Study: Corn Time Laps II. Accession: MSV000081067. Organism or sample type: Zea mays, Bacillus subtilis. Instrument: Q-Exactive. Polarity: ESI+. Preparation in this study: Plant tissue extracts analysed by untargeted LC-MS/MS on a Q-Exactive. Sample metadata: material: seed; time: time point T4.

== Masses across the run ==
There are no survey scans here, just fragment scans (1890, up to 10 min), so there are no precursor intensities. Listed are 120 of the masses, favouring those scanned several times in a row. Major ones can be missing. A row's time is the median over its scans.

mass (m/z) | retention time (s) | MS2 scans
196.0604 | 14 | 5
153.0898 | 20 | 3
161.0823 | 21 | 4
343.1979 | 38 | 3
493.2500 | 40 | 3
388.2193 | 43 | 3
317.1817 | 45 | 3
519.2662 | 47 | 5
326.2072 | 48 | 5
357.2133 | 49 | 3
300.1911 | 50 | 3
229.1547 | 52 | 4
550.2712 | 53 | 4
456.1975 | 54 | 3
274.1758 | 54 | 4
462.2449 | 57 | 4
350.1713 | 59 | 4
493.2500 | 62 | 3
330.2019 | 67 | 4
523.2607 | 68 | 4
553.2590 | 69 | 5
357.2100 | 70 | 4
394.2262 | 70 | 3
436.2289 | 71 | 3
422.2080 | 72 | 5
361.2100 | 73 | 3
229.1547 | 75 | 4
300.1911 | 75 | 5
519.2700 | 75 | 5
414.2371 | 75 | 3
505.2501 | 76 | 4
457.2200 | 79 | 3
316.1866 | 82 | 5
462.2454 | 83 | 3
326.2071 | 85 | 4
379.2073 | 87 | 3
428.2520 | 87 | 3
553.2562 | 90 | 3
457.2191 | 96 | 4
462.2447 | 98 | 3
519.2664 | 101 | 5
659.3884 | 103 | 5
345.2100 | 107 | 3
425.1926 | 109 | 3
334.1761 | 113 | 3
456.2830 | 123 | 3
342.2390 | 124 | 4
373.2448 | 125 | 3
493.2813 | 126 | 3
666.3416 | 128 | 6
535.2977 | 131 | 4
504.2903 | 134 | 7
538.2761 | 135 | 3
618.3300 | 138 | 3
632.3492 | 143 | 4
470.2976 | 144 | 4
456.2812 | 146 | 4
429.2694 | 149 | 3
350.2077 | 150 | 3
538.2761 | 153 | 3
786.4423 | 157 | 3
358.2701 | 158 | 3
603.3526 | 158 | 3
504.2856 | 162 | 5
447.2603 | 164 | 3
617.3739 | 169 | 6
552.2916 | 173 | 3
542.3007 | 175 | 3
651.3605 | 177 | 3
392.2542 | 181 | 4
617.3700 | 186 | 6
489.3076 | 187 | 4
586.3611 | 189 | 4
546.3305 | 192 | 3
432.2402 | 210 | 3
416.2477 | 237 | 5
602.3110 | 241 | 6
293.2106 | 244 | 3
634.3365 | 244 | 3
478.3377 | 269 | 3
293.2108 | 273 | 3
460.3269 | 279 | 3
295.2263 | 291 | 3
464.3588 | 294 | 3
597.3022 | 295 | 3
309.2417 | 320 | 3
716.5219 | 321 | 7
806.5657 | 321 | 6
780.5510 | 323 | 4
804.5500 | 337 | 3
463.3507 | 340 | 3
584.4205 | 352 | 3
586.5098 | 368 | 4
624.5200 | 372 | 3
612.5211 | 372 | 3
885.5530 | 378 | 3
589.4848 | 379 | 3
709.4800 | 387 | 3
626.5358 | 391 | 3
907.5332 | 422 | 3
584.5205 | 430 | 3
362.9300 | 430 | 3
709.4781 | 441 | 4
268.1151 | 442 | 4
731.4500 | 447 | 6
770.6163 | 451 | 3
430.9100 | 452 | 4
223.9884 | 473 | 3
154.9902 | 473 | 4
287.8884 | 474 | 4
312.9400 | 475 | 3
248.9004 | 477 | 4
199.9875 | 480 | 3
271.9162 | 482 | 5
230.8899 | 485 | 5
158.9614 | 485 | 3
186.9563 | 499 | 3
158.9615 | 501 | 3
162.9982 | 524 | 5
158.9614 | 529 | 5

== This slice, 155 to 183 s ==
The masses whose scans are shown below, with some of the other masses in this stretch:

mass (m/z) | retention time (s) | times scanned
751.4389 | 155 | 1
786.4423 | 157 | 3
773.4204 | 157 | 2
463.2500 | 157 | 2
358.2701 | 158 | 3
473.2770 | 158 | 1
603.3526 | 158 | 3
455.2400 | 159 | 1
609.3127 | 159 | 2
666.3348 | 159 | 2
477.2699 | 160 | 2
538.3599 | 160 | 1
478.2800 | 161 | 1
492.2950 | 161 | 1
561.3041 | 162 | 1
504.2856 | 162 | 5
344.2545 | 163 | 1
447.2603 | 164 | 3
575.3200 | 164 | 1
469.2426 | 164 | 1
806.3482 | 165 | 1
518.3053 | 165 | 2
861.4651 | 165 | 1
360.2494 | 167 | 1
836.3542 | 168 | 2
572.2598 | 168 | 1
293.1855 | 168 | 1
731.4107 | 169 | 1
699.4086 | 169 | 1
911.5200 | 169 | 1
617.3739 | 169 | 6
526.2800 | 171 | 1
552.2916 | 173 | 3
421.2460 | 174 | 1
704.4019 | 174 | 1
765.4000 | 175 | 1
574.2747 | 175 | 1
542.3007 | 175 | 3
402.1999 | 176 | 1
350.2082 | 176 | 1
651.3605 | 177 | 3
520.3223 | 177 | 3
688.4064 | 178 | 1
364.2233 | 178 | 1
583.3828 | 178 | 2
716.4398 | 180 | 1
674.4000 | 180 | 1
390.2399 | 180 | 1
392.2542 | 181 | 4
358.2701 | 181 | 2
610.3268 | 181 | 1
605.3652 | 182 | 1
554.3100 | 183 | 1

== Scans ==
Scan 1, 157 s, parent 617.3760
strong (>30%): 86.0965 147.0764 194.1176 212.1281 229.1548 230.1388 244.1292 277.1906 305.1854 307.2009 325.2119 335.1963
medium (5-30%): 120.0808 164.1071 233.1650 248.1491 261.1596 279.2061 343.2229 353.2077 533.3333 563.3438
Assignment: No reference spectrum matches. No confident formula. Mass differences fit 3 H2O to 563.3438. By mass alone: 147.0764 C5H11N2O3+, 120.0808 C8H10N+, 86.0965 C5H12N+. Possible markers: 86.0965 (leucine or isoleucine immonium).

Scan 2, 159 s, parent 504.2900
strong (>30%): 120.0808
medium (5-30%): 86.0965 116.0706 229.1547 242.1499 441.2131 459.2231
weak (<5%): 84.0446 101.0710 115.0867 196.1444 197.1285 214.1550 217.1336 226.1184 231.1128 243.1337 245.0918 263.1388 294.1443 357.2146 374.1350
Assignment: Ion formula probably C23H42N3O9+. This scan alone may not settle the call. Estimated probability 0.68.
Peak formulas, by exact mass: 263.1388 C14H19N2O3+ | 242.1499 C11H20N3O3+ | 229.1547 C11H21N2O3+ | 226.1184 C10H16N3O3+ | 120.0808 C8H10N+ | 116.0706 C5H10NO2+ | 101.0710 C4H9N2O+ | 86.0965 C5H12N+

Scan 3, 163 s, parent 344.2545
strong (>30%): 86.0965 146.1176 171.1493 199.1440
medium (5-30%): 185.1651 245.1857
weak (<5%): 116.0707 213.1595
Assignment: Likely formula C17H33N3O4 ([M+H]+, ion C17H34N3O4+). Estimated probability 0.99.
Peak formulas, by exact mass: 245.1857 C12H25N2O3+ loss of C5H9NO | 199.1440 C10H19N2O2+ | 185.1651 C10H21N2O+ | 171.1493 C9H19N2O+ | 146.1176 C7H16NO2+ | 86.0965 C5H12N+

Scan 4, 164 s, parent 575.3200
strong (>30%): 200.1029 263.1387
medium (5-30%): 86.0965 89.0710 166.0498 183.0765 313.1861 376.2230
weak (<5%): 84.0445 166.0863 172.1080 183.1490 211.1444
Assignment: Likely formula C28H42N6O7 ([M+H]+, ion C28H43N6O7+). Estimated probability 0.98. Likely class: Polypeptides.
Peak formulas, by exact mass: 376.2230 C20H30N3O4+ | 313.1861 C14H25N4O4+ | 263.1387 C14H19N2O3+ | 200.1029 C8H14N3O3+ | 183.0765 C8H11N2O3+ | 166.0498 C8H8NO3+ | 89.0710 C3H9N2O+ | 86.0965 C5H12N+

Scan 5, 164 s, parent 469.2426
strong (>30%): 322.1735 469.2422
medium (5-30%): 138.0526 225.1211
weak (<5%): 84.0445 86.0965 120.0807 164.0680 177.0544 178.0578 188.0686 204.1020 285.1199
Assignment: Likely formula C23H34N4O5 ([M+Na]+, ion C23H34N4NaO5+). Estimated probability 0.82. Likely class: Polypeptides.
Peak formulas, by exact mass: 469.2422 C23H34N4NaO5+ precursor | 322.1735 C14H25N3NaO4+ | 225.1211 C9H18N2NaO3+ | 138.0526 C5H9NNaO2+ | 86.0965 C5H12N+

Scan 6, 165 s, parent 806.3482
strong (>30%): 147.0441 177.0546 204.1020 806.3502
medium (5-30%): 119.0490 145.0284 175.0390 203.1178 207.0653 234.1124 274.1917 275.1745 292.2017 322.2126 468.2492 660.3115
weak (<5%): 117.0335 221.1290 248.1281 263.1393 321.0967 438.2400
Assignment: Likely formula C42H51N3O13 ([M+H]+, ion C42H52N3O13+). This scan alone may not settle the call. Estimated probability 0.84.
Peak formulas, by exact mass: 806.3502 C42H52N3O13+ precursor | 660.3115 C33H46N3O11+ | 468.2492 C26H34N3O5+ | 322.2126 C17H28N3O3+ | 292.2017 C16H26N3O2+ | 275.1745 C16H23N2O2+ | 274.1917 C16H24N3O+ | 234.1124 C13H16NO3+ | 207.0653 C11H11O4+ | 204.1020 C12H14NO2+ | 203.1178 C12H15N2O+ | 177.0546 C10H9O3+ | 175.0390 C10H7O3+ | 147.0441 C9H7O2+ | 145.0284 C9H5O2+ | 119.0490 C8H7O+

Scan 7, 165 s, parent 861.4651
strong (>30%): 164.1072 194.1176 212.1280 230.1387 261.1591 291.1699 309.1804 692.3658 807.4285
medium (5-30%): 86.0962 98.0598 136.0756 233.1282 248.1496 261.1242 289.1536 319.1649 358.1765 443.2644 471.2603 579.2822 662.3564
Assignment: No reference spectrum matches. No confident formula. By mass alone: 86.0962 C5H12N+. Possible markers: 86.0962 (leucine or isoleucine immonium).

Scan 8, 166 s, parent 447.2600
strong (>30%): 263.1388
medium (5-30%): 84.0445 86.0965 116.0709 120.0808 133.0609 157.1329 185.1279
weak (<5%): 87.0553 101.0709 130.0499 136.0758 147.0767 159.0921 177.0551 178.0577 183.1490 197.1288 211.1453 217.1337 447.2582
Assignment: Elutes with scan 5, and the two masses fit one molecule, C23H34N4O5, as [M+Na]+ there and [M+H]+ here. The ion is then C23H35N4O5+.
Peak formulas, by exact mass: 447.2582 C23H35N4O5+ precursor | 263.1388 C14H19N2O3+ | 185.1279 C9H17N2O2+ | 157.1329 C8H17N2O+ | 133.0609 C4H9N2O3+ | 120.0808 C8H10N+ | 116.0709 C5H10NO2+ | 87.0553 C3H7N2O+ | 86.0965 C5H12N+ | 84.0445 C4H6NO+

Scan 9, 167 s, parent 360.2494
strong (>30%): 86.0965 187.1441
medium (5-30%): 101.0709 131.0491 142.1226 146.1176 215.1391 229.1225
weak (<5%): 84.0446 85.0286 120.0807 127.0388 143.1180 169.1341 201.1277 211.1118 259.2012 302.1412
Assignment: Likely formula C17H33N3O5 ([M+H]+, ion C17H34N3O5+). Estimated probability 0.99.
Peak formulas, by exact mass: 215.1391 C10H19N2O3+ | 187.1441 C9H19N2O2+ | 146.1176 C7H16NO2+ | 143.1180 C7H15N2O+ | 142.1226 C8H16NO+ | 131.0491 C9H7O+ | 101.0709 C4H9N2O+ | 86.0965 C5H12N+ | 84.0446 C4H6NO+

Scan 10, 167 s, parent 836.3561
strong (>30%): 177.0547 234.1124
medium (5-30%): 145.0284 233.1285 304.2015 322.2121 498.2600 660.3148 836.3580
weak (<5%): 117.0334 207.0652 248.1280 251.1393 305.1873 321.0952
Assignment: Likely formula C43H53N3O14 ([M+H]+, ion C43H54N3O14+). Estimated probability 0.80.
Peak formulas, by exact mass: 836.3580 C43H54N3O14+ precursor | 498.2600 C27H36N3O6+ | 322.2121 C17H28N3O3+ | 305.1873 C17H25N2O3+ | 304.2015 C17H26N3O2+ | 234.1124 C13H16NO3+ | 233.1285 C13H17N2O2+ | 177.0547 C10H9O3+ | 145.0284 C9H5O2+

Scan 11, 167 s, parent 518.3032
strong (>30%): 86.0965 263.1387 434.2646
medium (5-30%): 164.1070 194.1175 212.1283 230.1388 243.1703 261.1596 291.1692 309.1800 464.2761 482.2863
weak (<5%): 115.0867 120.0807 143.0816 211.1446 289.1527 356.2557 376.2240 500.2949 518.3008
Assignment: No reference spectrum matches. Tentative formulas, best first: C28H44N3O4S+ 0.27. By mass alone: 86.0965 C5H12N+. Possible markers: 86.0965 (leucine or isoleucine immonium).

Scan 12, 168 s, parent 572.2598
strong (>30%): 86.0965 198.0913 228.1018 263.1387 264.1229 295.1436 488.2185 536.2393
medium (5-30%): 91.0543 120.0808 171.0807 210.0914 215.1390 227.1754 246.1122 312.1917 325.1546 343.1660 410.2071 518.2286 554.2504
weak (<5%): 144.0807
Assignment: Likely formula C29H37N3O9 ([M+H]+, ion C29H38N3O9+). Estimated probability 0.82.
Peak formulas, by exact mass: 554.2504 C29H36N3O8+ loss of H2O | 536.2393 C29H34N3O7+ loss of 2 H2O | 518.2286 C29H32N3O6+ loss of 3 H2O | 488.2185 C28H30N3O5+ | 410.2071 C23H28N3O4+ | 343.1660 C19H23N2O4+ | 325.1546 C19H21N2O3+ | 312.1917 C15H26N3O4+ | 295.1436 C18H19N2O2+ | 264.1229 C14H18NO4+ | 263.1387 C14H19N2O3+ | 246.1122 C14H16NO3+ | 228.1018 C14H14NO2+ | 227.1754 C12H23N2O2+ | 215.1390 C10H19N2O3+ | 210.0914 C14H12NO+ | 198.0913 C13H12NO+ | 171.0807 C12H11O+ | 144.0807 C10H10N+ | 120.0808 C8H10N+ | 91.0543 C7H7+ | 86.0965 C5H12N+

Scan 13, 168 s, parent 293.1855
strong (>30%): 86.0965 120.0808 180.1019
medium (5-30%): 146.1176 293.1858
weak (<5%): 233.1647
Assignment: Likely formula C16H24N2O3 ([M+H]+, ion C16H25N2O3+). Estimated probability 0.99.
Chance of each structure for C16H24N2O3 [M+H]+: COC(=O)C(CC(C)C)NC(=O)C(N)Cc1ccccc1: 46% | COC(=O)C(Cc1ccccc1)NC(=O)C(N)CC(C)C: 7% | CCC(C)C(NC(=O)C(N)Cc1ccccc1)C(=O)OC (in silico): 3% | other: 44%
Peak formulas, by exact mass: 293.1858 C16H25N2O3+ precursor | 233.1647 C14H21N2O+ loss of C2H4O2 | 180.1019 C10H14NO2+ | 146.1176 C7H16NO2+ | 120.0808 C8H10N+ | 86.0965 C5H12N+

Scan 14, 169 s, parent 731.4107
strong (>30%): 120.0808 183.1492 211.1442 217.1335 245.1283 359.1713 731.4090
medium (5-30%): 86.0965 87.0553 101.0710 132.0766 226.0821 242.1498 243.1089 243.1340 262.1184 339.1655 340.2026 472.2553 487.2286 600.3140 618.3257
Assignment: Likely formula C35H54N8O9 ([M+H]+, ion C35H55N8O9+). Estimated probability 0.85.
Chance of each structure for C35H54N8O9 [M+H]+: CC(C)CC(N)C(=O)N1CCCC1C(=O)NC(Cc1ccccc1)C(=O)NC(CC(N)=O)C(=O)NC(CCC(N)=O)C(=O)NC(CC(C)C)C(=O)O: 16% | other: 84%
Peak formulas, by exact mass: 731.4090 C35H55N8O9+ precursor | 340.2026 C20H26N3O2+ | 262.1184 C13H16N3O3+ | 245.1283 C14H17N2O2+ | 242.1498 C11H20N3O3+ | 217.1335 C13H17N2O+ | 211.1442 C11H19N2O2+ | 183.1492 C10H19N2O+ | 132.0766 C4H10N3O2+ | 120.0808 C8H10N+ | 101.0710 C4H9N2O+ | 87.0553 C3H7N2O+ | 86.0965 C5H12N+

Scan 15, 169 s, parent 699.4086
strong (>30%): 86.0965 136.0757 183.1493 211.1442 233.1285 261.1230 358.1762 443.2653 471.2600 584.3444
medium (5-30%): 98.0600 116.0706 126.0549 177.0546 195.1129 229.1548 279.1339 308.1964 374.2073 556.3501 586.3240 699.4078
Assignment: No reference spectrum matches. No confident formula. By mass alone: 116.0706 C5H10NO2+, 86.0965 C5H12N+. Possible markers: 86.0965 (leucine or isoleucine immonium).

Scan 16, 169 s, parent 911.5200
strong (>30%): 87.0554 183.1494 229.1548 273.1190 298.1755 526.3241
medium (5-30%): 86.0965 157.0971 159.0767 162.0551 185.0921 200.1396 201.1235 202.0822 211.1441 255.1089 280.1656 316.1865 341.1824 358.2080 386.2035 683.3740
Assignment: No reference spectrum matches. No confident formula. By mass alone: 87.0554 C3H7N2O+, 86.0965 C5H12N+. Possible markers: 86.0965 (leucine or isoleucine immonium).

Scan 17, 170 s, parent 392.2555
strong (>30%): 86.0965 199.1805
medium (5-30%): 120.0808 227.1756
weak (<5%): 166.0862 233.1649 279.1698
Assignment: Tentatively Leu-Leu-Phe, CC(C)CC(N)C(=O)NC(CC(C)C)C(=O)NC(Cc1ccccc1)C(=O)O or a related isomer (C21H33N3O4, [M+H]+). Estimated probability 0.52. Likely class: Polypeptides.
Chance of each structure for C21H33N3O4 [M+H]+: Leu-Leu-Phe, CC(C)CC(N)C(=O)NC(CC(C)C)C(=O)NC(Cc1ccccc1)C(=O)O: 21% | Ile-Leu-Phe, CCC(C)C(N)C(=O)NC(CC(C)C)C(=O)NC(Cc1ccccc1)C(=O)O: 5% | Leu-Ile-Phe, CCC(C)C(NC(=O)C(N)CC(C)C)C(=O)NC(Cc1ccccc1)C(=O)O: 5% | Ile-Ile-Phe, CCC(C)C(N)C(=O)NC(C(=O)NC(Cc1ccccc1)C(=O)O)C(C)CC: 4% | other: 65%
Peak formulas, by exact mass: 279.1698 C15H23N2O3+ | 227.1756 C12H23N2O2+ | 199.1805 C11H23N2O+ | 166.0862 C9H12NO2+ | 120.0808 C8H10N+ | 86.0965 C5H12N+

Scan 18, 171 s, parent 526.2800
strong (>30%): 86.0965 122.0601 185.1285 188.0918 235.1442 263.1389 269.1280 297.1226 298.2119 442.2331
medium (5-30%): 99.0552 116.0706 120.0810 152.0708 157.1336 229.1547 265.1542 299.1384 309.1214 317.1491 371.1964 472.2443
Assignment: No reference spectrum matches. No confident formula. By mass alone: 120.0810 C8H10N+, 116.0706 C5H10NO2+, 99.0552 C4H7N2O+, 86.0965 C5H12N+. Possible markers: 120.0810 (phenylalanine immonium), 86.0965 (leucine or isoleucine immonium).

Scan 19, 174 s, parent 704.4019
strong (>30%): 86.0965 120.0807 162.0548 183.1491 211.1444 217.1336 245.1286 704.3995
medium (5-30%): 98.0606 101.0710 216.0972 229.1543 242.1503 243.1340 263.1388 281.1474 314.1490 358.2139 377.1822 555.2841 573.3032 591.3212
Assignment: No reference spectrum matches. No confident formula. By mass alone: 120.0807 C8H10N+, 101.0710 C4H9N2O+, 98.0606 C5H8NO+, 86.0965 C5H12N+. Possible markers: 120.0807 (phenylalanine immonium), 86.0965 (leucine or isoleucine immonium).

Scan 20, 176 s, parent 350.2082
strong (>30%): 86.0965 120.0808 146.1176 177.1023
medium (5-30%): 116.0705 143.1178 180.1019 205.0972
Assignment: Likely formula C18H27N3O4 ([M+H]+, ion C18H28N3O4+). Estimated probability 0.97.
Peak formulas, by exact mass: 205.0972 C11H13N2O2+ | 180.1019 C10H14NO2+ | 177.1023 C10H13N2O+ | 146.1176 C7H16NO2+ | 143.1178 C7H15N2O+ | 120.0808 C8H10N+ | 116.0705 C5H10NO2+ | 86.0965 C5H12N+

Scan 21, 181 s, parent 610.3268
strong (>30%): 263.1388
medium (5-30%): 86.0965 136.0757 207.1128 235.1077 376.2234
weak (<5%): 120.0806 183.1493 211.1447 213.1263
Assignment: Likely formula C32H43N5O7 ([M+H]+, ion C32H44N5O7+). Estimated probability 0.99.
Peak formulas, by exact mass: 376.2234 C20H30N3O4+ | 263.1388 C14H19N2O3+ | 235.1077 C12H15N2O3+ | 207.1128 C11H15N2O2+ | 136.0757 C8H10NO+ | 86.0965 C5H12N+

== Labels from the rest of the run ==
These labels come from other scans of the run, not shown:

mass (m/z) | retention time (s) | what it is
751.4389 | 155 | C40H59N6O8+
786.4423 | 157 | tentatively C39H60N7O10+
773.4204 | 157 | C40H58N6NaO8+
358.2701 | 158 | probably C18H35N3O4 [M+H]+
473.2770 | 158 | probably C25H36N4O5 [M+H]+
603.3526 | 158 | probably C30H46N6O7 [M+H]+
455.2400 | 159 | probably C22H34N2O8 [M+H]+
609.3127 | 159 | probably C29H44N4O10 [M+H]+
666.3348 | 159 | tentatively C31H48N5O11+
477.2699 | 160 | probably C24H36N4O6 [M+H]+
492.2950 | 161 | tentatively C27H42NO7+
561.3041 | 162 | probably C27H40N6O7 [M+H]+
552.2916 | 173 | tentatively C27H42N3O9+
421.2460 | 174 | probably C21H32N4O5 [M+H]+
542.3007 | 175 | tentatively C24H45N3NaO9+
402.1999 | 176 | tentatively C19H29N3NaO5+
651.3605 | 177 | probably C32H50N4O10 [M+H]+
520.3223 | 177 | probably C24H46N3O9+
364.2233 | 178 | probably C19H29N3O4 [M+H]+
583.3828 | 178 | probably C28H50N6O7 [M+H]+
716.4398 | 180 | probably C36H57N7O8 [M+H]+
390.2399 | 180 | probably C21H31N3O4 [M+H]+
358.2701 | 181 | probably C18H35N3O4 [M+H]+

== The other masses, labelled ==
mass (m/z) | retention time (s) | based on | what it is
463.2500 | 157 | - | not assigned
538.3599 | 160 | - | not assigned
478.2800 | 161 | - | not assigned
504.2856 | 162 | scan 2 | tentatively C23H42N3O9+
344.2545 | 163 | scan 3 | probably C17H33N3O4 [M+H]+
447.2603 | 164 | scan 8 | probably C23H34N4O5 [M+H]+
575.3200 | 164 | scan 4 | probably C28H42N6O7 [M+H]+
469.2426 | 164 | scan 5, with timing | probably [M+Na]+ of the molecule that gives 447.2603 (C23H34N4O5)
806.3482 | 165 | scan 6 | probably C42H51N3O13 [M+H]+
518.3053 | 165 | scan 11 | not assigned
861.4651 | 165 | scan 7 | not assigned
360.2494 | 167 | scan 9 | probably C17H33N3O5 [M+H]+
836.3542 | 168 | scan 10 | probably C43H53N3O14 [M+H]+
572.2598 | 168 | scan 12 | probably C29H37N3O9 [M+H]+
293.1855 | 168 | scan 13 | probably C16H24N2O3 [M+H]+
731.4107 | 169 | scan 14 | probably C35H54N8O9 [M+H]+
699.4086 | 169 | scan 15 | not assigned
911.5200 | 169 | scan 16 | not assigned
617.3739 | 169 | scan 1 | not assigned
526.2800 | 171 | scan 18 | not assigned
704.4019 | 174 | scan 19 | not assigned
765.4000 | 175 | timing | probably [2M+K]+ of the molecule that gives 364.2233 (C19H29N3O4)
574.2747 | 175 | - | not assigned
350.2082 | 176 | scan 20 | probably C18H27N3O4 [M+H]+
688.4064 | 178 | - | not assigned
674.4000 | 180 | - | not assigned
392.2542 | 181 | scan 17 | tentatively Leu-Leu-Phe or an isomer, C21H33N3O4 [M+H]+
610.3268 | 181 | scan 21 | probably C32H43N5O7 [M+H]+
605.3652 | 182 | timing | probably [M+Na]+ of the molecule that gives 583.3828 (C28H50N6O7)
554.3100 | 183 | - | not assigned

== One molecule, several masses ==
- At 164 s, 2 masses probably come from one molecule, C23H34N4O5: 447.2603 [M+H]+ and 469.2426 [M+Na]+.
- At 178 s, 2 masses probably come from one molecule, C19H29N3O4: 364.2233 [M+H]+ and 765.4000 [2M+K]+.
- At 178 s, 2 masses probably come from one molecule, C28H50N6O7: 583.3828 [M+H]+ and 605.3652 [M+Na]+.